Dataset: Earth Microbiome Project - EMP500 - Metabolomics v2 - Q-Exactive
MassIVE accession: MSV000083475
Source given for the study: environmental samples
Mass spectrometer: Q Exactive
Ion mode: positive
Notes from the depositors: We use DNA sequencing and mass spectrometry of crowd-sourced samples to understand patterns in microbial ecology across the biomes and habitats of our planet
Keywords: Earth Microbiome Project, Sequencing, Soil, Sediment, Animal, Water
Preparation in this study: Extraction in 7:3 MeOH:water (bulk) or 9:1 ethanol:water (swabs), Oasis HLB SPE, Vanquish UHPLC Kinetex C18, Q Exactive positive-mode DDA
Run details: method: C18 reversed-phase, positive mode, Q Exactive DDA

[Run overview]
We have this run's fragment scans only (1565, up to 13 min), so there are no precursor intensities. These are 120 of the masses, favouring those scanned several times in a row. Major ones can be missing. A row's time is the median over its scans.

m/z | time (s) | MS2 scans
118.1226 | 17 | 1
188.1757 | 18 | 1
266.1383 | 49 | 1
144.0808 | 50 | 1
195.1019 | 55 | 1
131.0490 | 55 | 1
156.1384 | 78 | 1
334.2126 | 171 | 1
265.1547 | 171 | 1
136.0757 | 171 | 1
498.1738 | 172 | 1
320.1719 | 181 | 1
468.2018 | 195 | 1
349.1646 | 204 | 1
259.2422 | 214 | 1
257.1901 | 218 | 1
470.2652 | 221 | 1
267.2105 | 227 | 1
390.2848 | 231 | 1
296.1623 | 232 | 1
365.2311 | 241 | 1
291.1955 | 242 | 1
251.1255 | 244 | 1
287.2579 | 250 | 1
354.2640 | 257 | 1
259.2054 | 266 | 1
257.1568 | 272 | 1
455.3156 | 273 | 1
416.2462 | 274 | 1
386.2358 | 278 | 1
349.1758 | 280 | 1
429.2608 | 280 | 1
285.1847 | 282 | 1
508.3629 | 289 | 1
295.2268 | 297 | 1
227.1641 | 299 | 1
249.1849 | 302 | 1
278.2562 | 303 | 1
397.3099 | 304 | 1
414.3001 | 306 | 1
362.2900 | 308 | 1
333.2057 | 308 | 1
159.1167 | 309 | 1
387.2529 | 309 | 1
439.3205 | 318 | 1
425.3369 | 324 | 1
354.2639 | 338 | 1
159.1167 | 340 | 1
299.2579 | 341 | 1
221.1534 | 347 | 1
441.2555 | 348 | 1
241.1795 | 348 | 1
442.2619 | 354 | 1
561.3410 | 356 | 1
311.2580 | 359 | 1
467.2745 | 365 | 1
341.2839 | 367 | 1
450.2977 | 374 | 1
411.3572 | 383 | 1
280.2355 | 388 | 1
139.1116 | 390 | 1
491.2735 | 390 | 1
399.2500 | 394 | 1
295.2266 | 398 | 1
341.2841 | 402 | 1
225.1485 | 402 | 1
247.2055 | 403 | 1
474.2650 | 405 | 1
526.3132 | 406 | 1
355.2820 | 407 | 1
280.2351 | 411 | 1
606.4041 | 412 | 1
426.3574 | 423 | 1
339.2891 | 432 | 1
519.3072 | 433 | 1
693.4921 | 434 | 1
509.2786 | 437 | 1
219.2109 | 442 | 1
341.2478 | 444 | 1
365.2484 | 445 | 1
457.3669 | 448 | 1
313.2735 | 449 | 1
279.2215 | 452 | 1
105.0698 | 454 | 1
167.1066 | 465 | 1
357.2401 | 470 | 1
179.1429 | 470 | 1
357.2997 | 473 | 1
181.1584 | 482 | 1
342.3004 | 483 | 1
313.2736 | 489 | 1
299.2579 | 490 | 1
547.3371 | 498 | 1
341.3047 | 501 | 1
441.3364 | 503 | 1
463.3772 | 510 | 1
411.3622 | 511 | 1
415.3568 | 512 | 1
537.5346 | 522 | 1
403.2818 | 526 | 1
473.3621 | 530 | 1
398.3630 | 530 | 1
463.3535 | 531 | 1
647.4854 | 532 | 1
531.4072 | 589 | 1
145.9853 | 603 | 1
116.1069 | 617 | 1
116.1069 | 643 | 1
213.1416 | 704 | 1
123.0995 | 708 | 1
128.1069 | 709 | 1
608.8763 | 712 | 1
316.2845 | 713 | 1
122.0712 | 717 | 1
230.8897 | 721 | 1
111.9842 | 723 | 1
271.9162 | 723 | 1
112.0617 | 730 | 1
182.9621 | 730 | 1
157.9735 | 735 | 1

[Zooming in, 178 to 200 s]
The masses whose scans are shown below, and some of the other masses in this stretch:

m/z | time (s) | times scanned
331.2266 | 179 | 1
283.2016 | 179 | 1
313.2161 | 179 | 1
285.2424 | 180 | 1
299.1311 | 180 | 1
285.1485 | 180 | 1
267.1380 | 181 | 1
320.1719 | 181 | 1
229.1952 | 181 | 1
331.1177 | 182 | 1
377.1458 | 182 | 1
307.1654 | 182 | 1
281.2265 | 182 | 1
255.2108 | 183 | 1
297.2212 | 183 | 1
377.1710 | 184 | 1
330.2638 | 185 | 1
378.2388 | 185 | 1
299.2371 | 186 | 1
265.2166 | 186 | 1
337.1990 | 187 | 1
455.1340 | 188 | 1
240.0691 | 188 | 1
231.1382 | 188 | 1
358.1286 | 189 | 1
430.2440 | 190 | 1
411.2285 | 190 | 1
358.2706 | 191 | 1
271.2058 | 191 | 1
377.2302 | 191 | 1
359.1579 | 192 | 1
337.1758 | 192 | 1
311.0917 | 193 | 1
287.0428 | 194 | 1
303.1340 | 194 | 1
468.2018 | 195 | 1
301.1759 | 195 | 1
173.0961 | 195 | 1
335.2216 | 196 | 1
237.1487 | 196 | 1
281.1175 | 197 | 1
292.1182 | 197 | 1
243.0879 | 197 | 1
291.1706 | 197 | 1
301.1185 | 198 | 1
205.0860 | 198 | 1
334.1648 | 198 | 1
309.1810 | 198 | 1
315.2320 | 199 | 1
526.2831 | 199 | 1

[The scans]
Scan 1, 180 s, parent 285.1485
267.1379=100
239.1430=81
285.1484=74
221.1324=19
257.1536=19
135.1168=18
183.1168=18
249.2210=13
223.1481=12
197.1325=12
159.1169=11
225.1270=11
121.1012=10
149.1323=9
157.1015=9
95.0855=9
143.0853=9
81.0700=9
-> The ion is C18H21O3+. Estimated probability 1.00.
Peak formulas, by exact mass: 285.1484 C18H21O3+ precursor; 267.1379 C18H19O2+; 257.1536 C17H21O2+; 239.1430 C17H19O+; 225.1270 C16H17O+; 223.1481 C17H19+; 221.1324 C17H17+; 197.1325 C15H17+; 183.1168 C14H15+; 159.1169 C12H15+; 157.1015 C12H13+; 149.1323 C11H17+; 143.0853 C11H11+; 95.0855 C7H11+; 81.0700 C6H9+

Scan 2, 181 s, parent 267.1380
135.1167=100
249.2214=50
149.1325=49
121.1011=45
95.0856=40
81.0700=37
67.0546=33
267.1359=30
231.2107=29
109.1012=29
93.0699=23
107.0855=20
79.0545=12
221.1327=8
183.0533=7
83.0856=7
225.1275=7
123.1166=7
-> The ion is C18H19O2+. Estimated probability 0.99.
Peak formulas, by exact mass: 267.1359 C18H19O2+ precursor; 225.1275 C16H17O+; 221.1327 C17H17+; 109.1012 C8H13+; 107.0855 C8H11+; 95.0856 C7H11+; 93.0699 C7H9+; 83.0856 C6H11+; 81.0700 C6H9+; 79.0545 C6H7+; 67.0546 C5H7+

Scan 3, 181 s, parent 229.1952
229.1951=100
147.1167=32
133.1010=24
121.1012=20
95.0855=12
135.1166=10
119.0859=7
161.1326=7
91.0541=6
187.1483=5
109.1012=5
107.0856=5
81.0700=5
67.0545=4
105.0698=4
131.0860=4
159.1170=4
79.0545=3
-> The ion is C17H25+. Estimated probability 0.99.
Peak formulas, by exact mass: 229.1951 C17H25+ precursor; 187.1483 C14H19+; 161.1326 C12H17+; 159.1170 C12H15+; 131.0860 C10H11+; 119.0859 C9H11+; 109.1012 C8H13+; 107.0856 C8H11+; 105.0698 C8H9+; 95.0855 C7H11+; 91.0541 C7H7+; 81.0700 C6H9+; 79.0545 C6H7+; 67.0545 C5H7+

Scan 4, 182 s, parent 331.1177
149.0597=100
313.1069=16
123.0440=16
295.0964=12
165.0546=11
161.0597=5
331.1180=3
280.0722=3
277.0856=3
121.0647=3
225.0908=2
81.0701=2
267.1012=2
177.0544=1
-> Likely formula C18H18O6 ([M+H]+, ion C18H19O6+). Estimated probability 0.99. Class: Furanoid lignans.
Peak formulas, by exact mass: 331.1180 C18H19O6+ precursor; 313.1069 C18H17O5+; 295.0964 C18H15O4+; 165.0546 C9H9O3+; 161.0597 C10H9O2+; 149.0597 C9H9O2+; 123.0440 C7H7O2+
Possible structures for C18H18O6 [M+H]+ (probability): 13% 3,4-bis[(3,4-dihydroxyphenyl)methyl]oxolan-2-one, O=C1OCC(Cc2ccc(O)c(O)c2)C1Cc1ccc(O)c(O)c1; 6% O=C1OCC(Cc2cc(O)cc(O)c2)C1Cc1cc(O)cc(O)c1 (in silico); 81% other

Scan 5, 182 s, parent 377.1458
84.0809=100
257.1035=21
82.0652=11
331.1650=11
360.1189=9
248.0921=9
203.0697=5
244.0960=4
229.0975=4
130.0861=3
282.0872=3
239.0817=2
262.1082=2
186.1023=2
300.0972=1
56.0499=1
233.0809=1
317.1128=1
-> Candidate ion formulas, none certain: C17H21N4O6+ 0.54. Top candidate: [M+H]+ of C17H20N4O6. Under C17H21N4O6+: fragments: 360.1189 C17H18N3O6+, 257.1035 C13H13N4O2+, 248.0921 C13H14NO4+, 244.0960 C14H14NO3+, 203.0697 C12H11O3+, 84.0809 C5H10N+, 82.0652 C5H8N+. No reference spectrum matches.

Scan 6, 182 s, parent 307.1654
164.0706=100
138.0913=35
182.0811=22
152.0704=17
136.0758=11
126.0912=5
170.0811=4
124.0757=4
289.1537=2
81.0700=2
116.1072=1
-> The ion is C16H23N2O4+. Estimated probability 0.99.
Peak formulas, by exact mass: 182.0811 C9H12NO3+; 170.0811 C8H12NO3+; 164.0706 C9H10NO2+; 152.0704 C8H10NO2+; 138.0913 C8H12NO+; 136.0758 C8H10NO+; 126.0912 C7H12NO+; 124.0757 C7H10NO+

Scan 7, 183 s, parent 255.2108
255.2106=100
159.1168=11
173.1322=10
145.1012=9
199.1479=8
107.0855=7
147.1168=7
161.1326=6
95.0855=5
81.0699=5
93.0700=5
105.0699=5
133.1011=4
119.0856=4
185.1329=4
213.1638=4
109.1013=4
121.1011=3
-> The ion is C19H27+. Estimated probability 1.00.
Peak formulas, by exact mass: 255.2106 C19H27+ precursor; 213.1638 C16H21+; 199.1479 C15H19+; 185.1329 C14H17+; 173.1322 C13H17+; 161.1326 C12H17+; 159.1168 C12H15+; 145.1012 C11H13+; 119.0856 C9H11+; 109.1013 C8H13+; 107.0855 C8H11+; 105.0699 C8H9+; 95.0855 C7H11+; 93.0700 C7H9+; 81.0699 C6H9+

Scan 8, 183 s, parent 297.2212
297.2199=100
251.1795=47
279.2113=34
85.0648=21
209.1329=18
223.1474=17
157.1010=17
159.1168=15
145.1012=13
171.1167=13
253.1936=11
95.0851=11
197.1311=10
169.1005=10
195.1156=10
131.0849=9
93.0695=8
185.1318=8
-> The ion is C21H29O+. Estimated probability 1.00.
Peak formulas, by exact mass: 297.2199 C21H29O+ precursor; 279.2113 C21H27+; 251.1795 C19H23+; 223.1474 C17H19+; 209.1329 C16H17+; 185.1318 C14H17+; 171.1167 C13H15+; 169.1005 C13H13+; 159.1168 C12H15+; 157.1010 C12H13+; 145.1012 C11H13+; 131.0849 C10H11+; 95.0851 C7H11+; 93.0695 C7H9+; 85.0648 C5H9O+
Possible structures for C21H30O2 [M+H-H2O]+ (probability): 12% 16-Dehydropregnenolone, CC(=O)C1=CCC2C3CC=C4CC(O)CCC4(C)C3CCC12C; 6% 3alpha-Ethynyl-3-hydroxy-5alpha-androstan-17-one, C#CC1(O)CCC2(C)C(CCC3C4CCC(=O)C4(C)CCC32)C1; 5% 17-alpha-Pregn-5-en-20-yne-3-beta,17-beta-diol, C#CC1(O)CCC2C3CC=C4CC(O)CCC4(C)C3CCC21C; 5% C#CCC12CCC3C(CCC4CC(O)CCC43C)C1CCC2=O; 4% CC12CCC3C(CC=C4CC(O)CCC43C)C1CCC2=CC=O; 68% other

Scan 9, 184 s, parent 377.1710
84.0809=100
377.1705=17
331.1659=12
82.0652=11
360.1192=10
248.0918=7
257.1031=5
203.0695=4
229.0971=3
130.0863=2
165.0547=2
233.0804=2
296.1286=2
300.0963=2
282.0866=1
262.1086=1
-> Neutral losses: CH2O2 to 331.1659. Small ions: 84.0809 C5H10N+, 82.0652 C5H8N+. Often a marker: 84.0809 (lysine or pipecolate immonium); isomers are possible. Formula: undetermined. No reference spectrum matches.

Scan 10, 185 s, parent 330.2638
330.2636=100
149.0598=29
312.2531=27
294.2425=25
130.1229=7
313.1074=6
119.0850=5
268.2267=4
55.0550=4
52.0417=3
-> Likely formula C18H35NO4 ([M+H]+, ion C18H36NO4+). Estimated probability 0.78.
Peak formulas, by exact mass: 330.2636 C18H36NO4+ precursor; 312.2531 C18H34NO3+; 294.2425 C18H32NO2+; 268.2267 C16H30NO2+; 149.0598 C9H9O2+; 130.1229 C7H16NO+; 119.0850 C9H11+; 55.0550 C4H7+
Possible structures for C18H35NO4 [M+H]+ (probability): 6% CC1NC(CCCCCCCCCC(O)CC(=O)O)CCC1O; 4% CC(O)C1CCC(CCCCCCCCCC(O)CC(=O)O)N1; 90% other

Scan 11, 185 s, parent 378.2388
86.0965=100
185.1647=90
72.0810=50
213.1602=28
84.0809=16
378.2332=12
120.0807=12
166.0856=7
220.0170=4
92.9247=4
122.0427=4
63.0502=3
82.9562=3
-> Likely formula C20H31N3O4 ([M+H]+, ion C20H32N3O4+). Estimated probability 0.98. Class: Polypeptides.
Peak formulas, by exact mass: 213.1602 C11H21N2O2+; 185.1647 C10H21N2O+; 166.0856 C9H12NO2+; 120.0807 C8H10N+; 86.0965 C5H12N+; 84.0809 C5H10N+; 72.0810 C4H10N+
Possible structures for C20H31N3O4 [M+H]+ (probability): 44% Ile-Val-Phe, CCC(C)C(N)C(=O)NC(C(=O)NC(Cc1ccccc1)C(=O)O)C(C)C; 4% Leu-Val-Phe, CC(C)CC(N)C(=O)NC(C(=O)NC(Cc1ccccc1)C(=O)O)C(C)C; 3% Val-Ile-Phe, CCC(C)C(NC(=O)C(N)C(C)C)C(=O)NC(Cc1ccccc1)C(=O)O; 49% other

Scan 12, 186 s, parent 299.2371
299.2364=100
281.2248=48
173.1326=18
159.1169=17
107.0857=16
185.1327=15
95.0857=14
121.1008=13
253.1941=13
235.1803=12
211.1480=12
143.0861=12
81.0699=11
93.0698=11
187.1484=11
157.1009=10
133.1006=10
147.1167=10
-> The ion is C21H31O+. Estimated probability 1.00. Class: Steroids and steroid derivatives.
Peak formulas, by exact mass: 299.2364 C21H31O+ precursor; 253.1941 C19H25+; 211.1480 C16H19+; 187.1484 C14H19+; 185.1327 C14H17+; 173.1326 C13H17+; 159.1169 C12H15+; 157.1009 C12H13+; 143.0861 C11H11+; 107.0857 C8H11+; 95.0857 C7H11+; 93.0698 C7H9+; 81.0699 C6H9+
Possible structures (probability): 43% 5beta-pregnan-3,20-dione, CC(=O)C1CCC2C3CCC4CC(=O)CCC4(C)C3CCC12C as [M+H-H2O]+; 11% CC(=O)C1CCC2C3C=CC4=CCCCC4(C)C3CCC12C as [M+H]+; 46% other

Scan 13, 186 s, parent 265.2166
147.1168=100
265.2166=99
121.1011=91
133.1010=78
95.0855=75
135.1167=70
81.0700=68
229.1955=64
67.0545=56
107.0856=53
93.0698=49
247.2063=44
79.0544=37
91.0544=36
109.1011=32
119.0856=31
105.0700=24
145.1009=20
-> The ion is C17H29O2+. Estimated probability 0.99.
Peak formulas, by exact mass: 265.2166 C17H29O2+ precursor; 247.2063 C17H27O+; 229.1955 C17H25+; 145.1009 C11H13+; 119.0856 C9H11+; 109.1011 C8H13+; 107.0856 C8H11+; 105.0700 C8H9+; 95.0855 C7H11+; 93.0698 C7H9+; 91.0544 C7H7+; 81.0700 C6H9+; 79.0544 C6H7+; 67.0545 C5H7+

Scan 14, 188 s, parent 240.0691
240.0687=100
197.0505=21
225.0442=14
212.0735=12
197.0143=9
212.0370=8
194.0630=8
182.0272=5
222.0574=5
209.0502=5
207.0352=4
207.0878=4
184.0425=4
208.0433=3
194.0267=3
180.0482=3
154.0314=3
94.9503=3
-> Ion formula probably C11H14NO3S+. Estimated probability 0.76.
Peak formulas, by exact mass: 240.0687 C11H14NO3S+ precursor; 222.0574 C11H12NO2S+; 212.0735 C10H14NO2S+; 212.0370 C9H10NO3S+; 209.0502 C10H11NO2S+•; 208.0433 C10H10NO2S+; 207.0352 C10H9NO2S+•; 197.0505 C9H11NO2S+•; 197.0143 C8H7NO3S+•; 194.0630 C10H12NOS+; 194.0267 C9H8NO2S+; 184.0425 C8H10NO2S+; 182.0272 C8H8NO2S+; 180.0482 C9H10NOS+; 154.0314 C7H8NOS+
Possible structures for C11H13NO3S [M+H]+ (probability): 8% Xanthiazone, CC1(C)C(CO)=CC(=O)C2=C1SCC(O)=N2; 3% 6,7-dimethoxy-2-methyl-4H-1,4-benzothiazin-3-one, COc1cc2c(cc1OC)SC(C)C(=O)N2; 89% other

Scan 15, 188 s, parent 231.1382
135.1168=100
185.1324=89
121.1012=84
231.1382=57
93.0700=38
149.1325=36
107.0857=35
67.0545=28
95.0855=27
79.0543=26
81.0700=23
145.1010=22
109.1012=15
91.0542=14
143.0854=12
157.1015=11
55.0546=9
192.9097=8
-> The ion is C15H19O2+. Estimated probability 1.00.
Peak formulas, by exact mass: 231.1382 C15H19O2+ precursor; 185.1324 C14H17+; 157.1015 C12H13+; 149.1325 C11H17+; 145.1010 C11H13+; 143.0854 C11H11+; 109.1012 C8H13+; 107.0857 C8H11+; 95.0855 C7H11+; 93.0700 C7H9+; 91.0542 C7H7+; 81.0700 C6H9+; 79.0543 C6H7+; 67.0545 C5H7+; 55.0546 C4H7+
Possible structures for C15H20O3 [M+H-H2O]+ (probability): 12% parthenolide, C=C1C(=O)OC2C1CCC(C)=CCCC1(C)OC21; 88% other

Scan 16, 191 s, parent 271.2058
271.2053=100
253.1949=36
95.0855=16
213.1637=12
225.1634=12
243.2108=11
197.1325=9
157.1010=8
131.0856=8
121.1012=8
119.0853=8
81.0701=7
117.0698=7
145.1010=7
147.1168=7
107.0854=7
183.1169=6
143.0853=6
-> The ion is C19H27O+. Estimated probability 1.00.
Peak formulas, by exact mass: 271.2053 C19H27O+ precursor; 253.1949 C19H25+; 243.2108 C18H27+; 225.1634 C17H21+; 213.1637 C16H21+; 197.1325 C15H17+; 183.1169 C14H15+; 157.1010 C12H13+; 145.1010 C11H13+; 143.0853 C11H11+; 131.0856 C10H11+; 119.0853 C9H11+; 117.0698 C9H9+; 107.0854 C8H11+; 95.0855 C7H11+; 81.0701 C6H9+

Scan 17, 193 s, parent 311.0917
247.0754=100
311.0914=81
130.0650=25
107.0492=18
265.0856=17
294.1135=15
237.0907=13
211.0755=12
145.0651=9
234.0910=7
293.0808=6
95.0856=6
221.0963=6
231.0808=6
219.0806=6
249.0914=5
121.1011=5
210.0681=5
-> Likely formula C18H14O5 ([M+H]+, ion C18H15O5+). Estimated probability 0.92.
Peak formulas, by exact mass: 311.0914 C18H15O5+ precursor; 293.0808 C18H13O4+; 265.0856 C17H13O3+; 249.0914 C17H13O2+; 247.0754 C17H11O2+; 237.0907 C16H13O2+; 231.0808 C17H11O+; 221.0963 C16H13O+; 219.0806 C16H11O+; 211.0755 C14H11O2+; 145.0651 C10H9O+; 107.0492 C7H7O+

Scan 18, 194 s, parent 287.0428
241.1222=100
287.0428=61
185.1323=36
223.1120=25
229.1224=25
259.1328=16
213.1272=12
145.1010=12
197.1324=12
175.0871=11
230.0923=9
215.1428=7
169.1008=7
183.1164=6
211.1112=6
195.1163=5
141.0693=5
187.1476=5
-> Formula: undetermined. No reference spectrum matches.

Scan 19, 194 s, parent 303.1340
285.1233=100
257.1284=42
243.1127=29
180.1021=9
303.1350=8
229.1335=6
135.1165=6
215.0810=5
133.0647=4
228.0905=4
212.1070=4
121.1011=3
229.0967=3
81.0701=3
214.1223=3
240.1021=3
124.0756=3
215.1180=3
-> Likely formula C16H18N2O4 ([M+H]+, ion C16H19N2O4+). Estimated probability 0.96.
Peak formulas, by exact mass: 303.1350 C16H19N2O4+ precursor; 285.1233 C16H17N2O3+; 257.1284 C15H17N2O2+; 243.1127 C14H15N2O2+; 229.1335 C14H17N2O+; 215.0810 C12H11N2O2+; 180.1021 C10H14NO2+; 133.0647 C9H9O+
Possible structures for C16H18N2O4 [M+H]+ (probability): 38% C=CC1=C(C)C(=CC2=C(C)C(CCC(=O)O)C(=O)N2)NC1=O; 35% C=CC1=C(C)C(=O)NC1=CC1=C(C)C(CCC(=O)O)C(=O)N1; 27% other

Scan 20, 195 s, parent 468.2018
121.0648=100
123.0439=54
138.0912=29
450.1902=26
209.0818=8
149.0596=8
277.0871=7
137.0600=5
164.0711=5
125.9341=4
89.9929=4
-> Ion formula probably C26H30NO7+. Estimated probability 0.64.
Peak formulas, by exact mass: 450.1902 C26H28NO6+; 164.0711 C9H10NO2+; 149.0596 C9H9O2+; 138.0912 C8H12NO+; 137.0600 C8H9O2+; 123.0439 C7H7O2+; 121.0648 C8H9O+
Possible structures for C26H29NO7 [M+H]+ (probability): 13% O=C(NCCc1ccc(O)cc1)C(Cc1ccc(O)c(O)c1)C(CO)Cc1ccc(O)c(O)c1 (in silico); 87% other

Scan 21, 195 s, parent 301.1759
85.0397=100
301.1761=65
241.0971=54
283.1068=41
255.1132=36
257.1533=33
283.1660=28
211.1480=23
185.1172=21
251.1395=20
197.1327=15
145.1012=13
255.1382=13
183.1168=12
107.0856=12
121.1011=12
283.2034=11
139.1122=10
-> Ion formula probably C14H25N2O5+. The call may need more than this one scan.

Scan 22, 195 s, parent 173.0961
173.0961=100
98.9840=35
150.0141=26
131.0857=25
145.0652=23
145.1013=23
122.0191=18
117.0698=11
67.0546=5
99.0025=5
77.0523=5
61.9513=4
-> The ion is C12H13O+.

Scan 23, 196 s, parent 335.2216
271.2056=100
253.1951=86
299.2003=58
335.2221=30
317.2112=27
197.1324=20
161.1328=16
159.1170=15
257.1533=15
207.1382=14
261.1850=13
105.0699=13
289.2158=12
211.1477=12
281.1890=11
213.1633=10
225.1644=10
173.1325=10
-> The ion is C20H31O4+. Estimated probability 0.99.
Peak formulas, by exact mass: 335.2221 C20H31O4+ precursor; 317.2112 C20H29O3+; 299.2003 C20H27O2+; 289.2158 C19H29O2+; 281.1890 C20H25O+; 271.2056 C19H27O+; 261.1850 C17H25O2+; 257.1533 C17H21O2+; 253.1951 C19H25+; 225.1644 C17H21+; 213.1633 C16H21+; 207.1382 C13H19O2+; 173.1325 C13H17+; 161.1328 C12H17+; 159.1170 C12H15+; 105.0699 C8H9+

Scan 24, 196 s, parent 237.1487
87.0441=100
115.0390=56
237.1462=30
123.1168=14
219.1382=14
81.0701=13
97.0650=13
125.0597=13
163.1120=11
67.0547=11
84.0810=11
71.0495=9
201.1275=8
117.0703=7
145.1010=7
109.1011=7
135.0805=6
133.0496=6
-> Level 4: C14H21O3+.
Peak formulas, by exact mass: 237.1462 C14H21O3+ precursor; 219.1382 C14H19O2+; 201.1275 C14H17O+; 163.1120 C11H15O+; 145.1010 C11H13+; 135.0805 C9H11O+; 125.0597 C7H9O2+; 123.1168 C9H15+; 117.0703 C9H9+; 115.0390 C5H7O3+; 109.1011 C8H13+; 97.0650 C6H9O+; 87.0441 C4H7O2+; 81.0701 C6H9+; 71.0495 C4H7O+; 67.0547 C5H7+

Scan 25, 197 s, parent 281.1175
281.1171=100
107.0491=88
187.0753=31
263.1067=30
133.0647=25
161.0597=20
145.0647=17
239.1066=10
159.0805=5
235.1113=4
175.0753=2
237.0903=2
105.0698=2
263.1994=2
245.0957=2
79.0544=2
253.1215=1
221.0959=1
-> The ion is C18H17O3+. Estimated probability 1.00.
Peak formulas, by exact mass: 281.1171 C18H17O3+ precursor; 263.1067 C18H15O2+; 239.1066 C16H15O2+; 235.1113 C17H15O+; 187.0753 C12H11O2+; 161.0597 C10H9O2+; 159.0805 C11H11O+; 145.0647 C10H9O+; 133.0647 C9H9O+; 107.0491 C7H7O+

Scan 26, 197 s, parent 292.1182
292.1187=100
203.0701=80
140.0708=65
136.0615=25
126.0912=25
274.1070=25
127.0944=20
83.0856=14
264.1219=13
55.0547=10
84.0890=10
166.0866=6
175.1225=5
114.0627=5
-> Neutral losses: H2O to 274.1070. Small ions: 166.0866 C9H12NO2+, 140.0708 C7H10NO2+, 136.0615 C5H6N5+, 126.0912 C7H12NO+, 83.0856 C6H11+, 55.0547 C4H7+. Often a marker: 136.0615 (protonated adenine); isomers are possible. Formula: undetermined. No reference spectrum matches.

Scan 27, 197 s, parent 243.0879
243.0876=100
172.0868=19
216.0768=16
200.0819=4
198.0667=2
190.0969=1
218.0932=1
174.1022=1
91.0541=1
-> Putatively lumichrome (C12H10N4O2, [M+H]+): Cc1cc2nc3nc(O)nc(O)c3nc2cc1C. (Pteridines and derivatives).
Peak formulas, by exact mass: 243.0876 C12H11N4O2+ precursor; 216.0768 C11H10N3O2+; 200.0819 C11H10N3O+; 198.0667 C11H8N3O+; 172.0868 C10H10N3+

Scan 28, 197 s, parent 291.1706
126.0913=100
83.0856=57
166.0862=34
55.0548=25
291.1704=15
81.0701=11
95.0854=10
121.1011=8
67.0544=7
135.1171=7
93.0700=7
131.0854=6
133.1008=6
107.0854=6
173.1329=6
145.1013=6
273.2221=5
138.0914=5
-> Ion formula probably C16H23N2O3+. Estimated probability 0.68.
Peak formulas, by exact mass: 291.1704 C16H23N2O3+ precursor; 173.1329 C13H17+; 166.0862 C9H12NO2+; 145.1013 C11H13+; 138.0914 C8H12NO+; 131.0854 C10H11+; 126.0913 C7H12NO+; 107.0854 C8H11+; 95.0854 C7H11+; 93.0700 C7H9+; 83.0856 C6H11+; 81.0701 C6H9+; 67.0544 C5H7+; 55.0548 C4H7+

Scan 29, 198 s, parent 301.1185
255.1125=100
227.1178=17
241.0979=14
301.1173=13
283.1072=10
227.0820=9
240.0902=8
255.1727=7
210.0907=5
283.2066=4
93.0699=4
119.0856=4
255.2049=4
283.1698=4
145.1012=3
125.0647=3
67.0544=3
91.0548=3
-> Likely formula C16H16N2O4 ([M+H]+, ion C16H17N2O4+). Estimated probability 0.83.
Peak formulas, by exact mass: 301.1173 C16H17N2O4+ precursor; 283.1072 C16H15N2O3+; 255.1125 C15H15N2O2+; 241.0979 C14H13N2O2+; 227.1178 C14H15N2O+; 227.0820 C13H11N2O2+; 210.0907 C14H12NO+
Possible structures for C16H16N2O4 [M+H]+ (probability): 5% C=CC1=C(C)C(=CC2=C(C)C(=CCC(=O)O)C(=O)N2)NC1=O (in silico); 5% C=CC1=C(C)C(=O)NC1=CC1=C(C)C(=CCC(=O)O)C(=O)N1 (in silico); 90% other

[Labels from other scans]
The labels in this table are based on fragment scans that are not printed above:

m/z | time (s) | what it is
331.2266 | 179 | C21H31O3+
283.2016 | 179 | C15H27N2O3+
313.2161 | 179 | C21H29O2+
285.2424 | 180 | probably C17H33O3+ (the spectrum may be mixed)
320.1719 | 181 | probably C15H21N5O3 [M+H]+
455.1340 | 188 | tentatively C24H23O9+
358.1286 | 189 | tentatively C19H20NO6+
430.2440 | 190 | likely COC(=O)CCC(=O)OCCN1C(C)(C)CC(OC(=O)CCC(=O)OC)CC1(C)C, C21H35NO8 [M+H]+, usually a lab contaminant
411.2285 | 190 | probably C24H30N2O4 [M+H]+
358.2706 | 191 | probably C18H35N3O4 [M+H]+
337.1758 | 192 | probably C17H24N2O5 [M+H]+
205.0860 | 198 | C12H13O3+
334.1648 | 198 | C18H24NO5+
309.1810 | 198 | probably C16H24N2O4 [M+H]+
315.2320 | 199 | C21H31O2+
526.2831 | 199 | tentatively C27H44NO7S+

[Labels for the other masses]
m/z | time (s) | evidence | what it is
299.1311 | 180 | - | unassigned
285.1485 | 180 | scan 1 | C18H21O3+
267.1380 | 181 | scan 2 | C18H19O2+
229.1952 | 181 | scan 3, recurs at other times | C17H25+ (perhaps background, or a peak's tail)
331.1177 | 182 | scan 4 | probably C18H18O6 [M+H]+
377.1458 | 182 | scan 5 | unassigned
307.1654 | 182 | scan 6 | C16H23N2O4+
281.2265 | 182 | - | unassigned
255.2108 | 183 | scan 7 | C19H27+
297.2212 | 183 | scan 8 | C21H29O+
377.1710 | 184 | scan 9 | unassigned
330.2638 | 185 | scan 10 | probably C18H35NO4 [M+H]+
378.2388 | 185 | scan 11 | probably C20H31N3O4 [M+H]+
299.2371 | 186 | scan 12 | C21H31O+
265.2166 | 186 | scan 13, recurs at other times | C17H29O2+ (perhaps background, or a peak's tail)
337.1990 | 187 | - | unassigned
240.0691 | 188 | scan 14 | tentatively C11H14NO3S+
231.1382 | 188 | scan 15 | C15H19O2+
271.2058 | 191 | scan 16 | C19H27O+
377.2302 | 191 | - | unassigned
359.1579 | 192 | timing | probably [M+Na]+ of the molecule that gives 337.1758 (C17H24N2O5)
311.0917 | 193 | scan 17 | probably C18H14O5 [M+H]+
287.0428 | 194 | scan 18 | unassigned
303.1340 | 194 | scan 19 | probably C16H18N2O4 [M+H]+
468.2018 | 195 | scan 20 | tentatively C26H30NO7+
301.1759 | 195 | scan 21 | tentatively C14H25N2O5+
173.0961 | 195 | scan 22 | probably C12H13O+
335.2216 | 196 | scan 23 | C20H31O4+
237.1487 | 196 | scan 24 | C14H21O3+
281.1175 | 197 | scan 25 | C18H17O3+
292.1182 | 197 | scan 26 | unassigned
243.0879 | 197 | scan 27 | putatively lumichrome, C12H10N4O2 [M+H]+
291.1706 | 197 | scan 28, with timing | probably [M+H-H2O]+ of the molecule that gives 309.1810 (C16H24N2O4)
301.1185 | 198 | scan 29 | probably C16H16N2O4 [M+H]+

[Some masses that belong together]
- At 192 s, 2 masses probably come from one molecule, C17H24N2O5: 337.1758 [M+H]+ and 359.1579 [M+Na]+.
- At 198 s, 2 masses probably come from one molecule, C16H24N2O4: 309.1810 [M+H]+ and 291.1706 [M+H-H2O]+.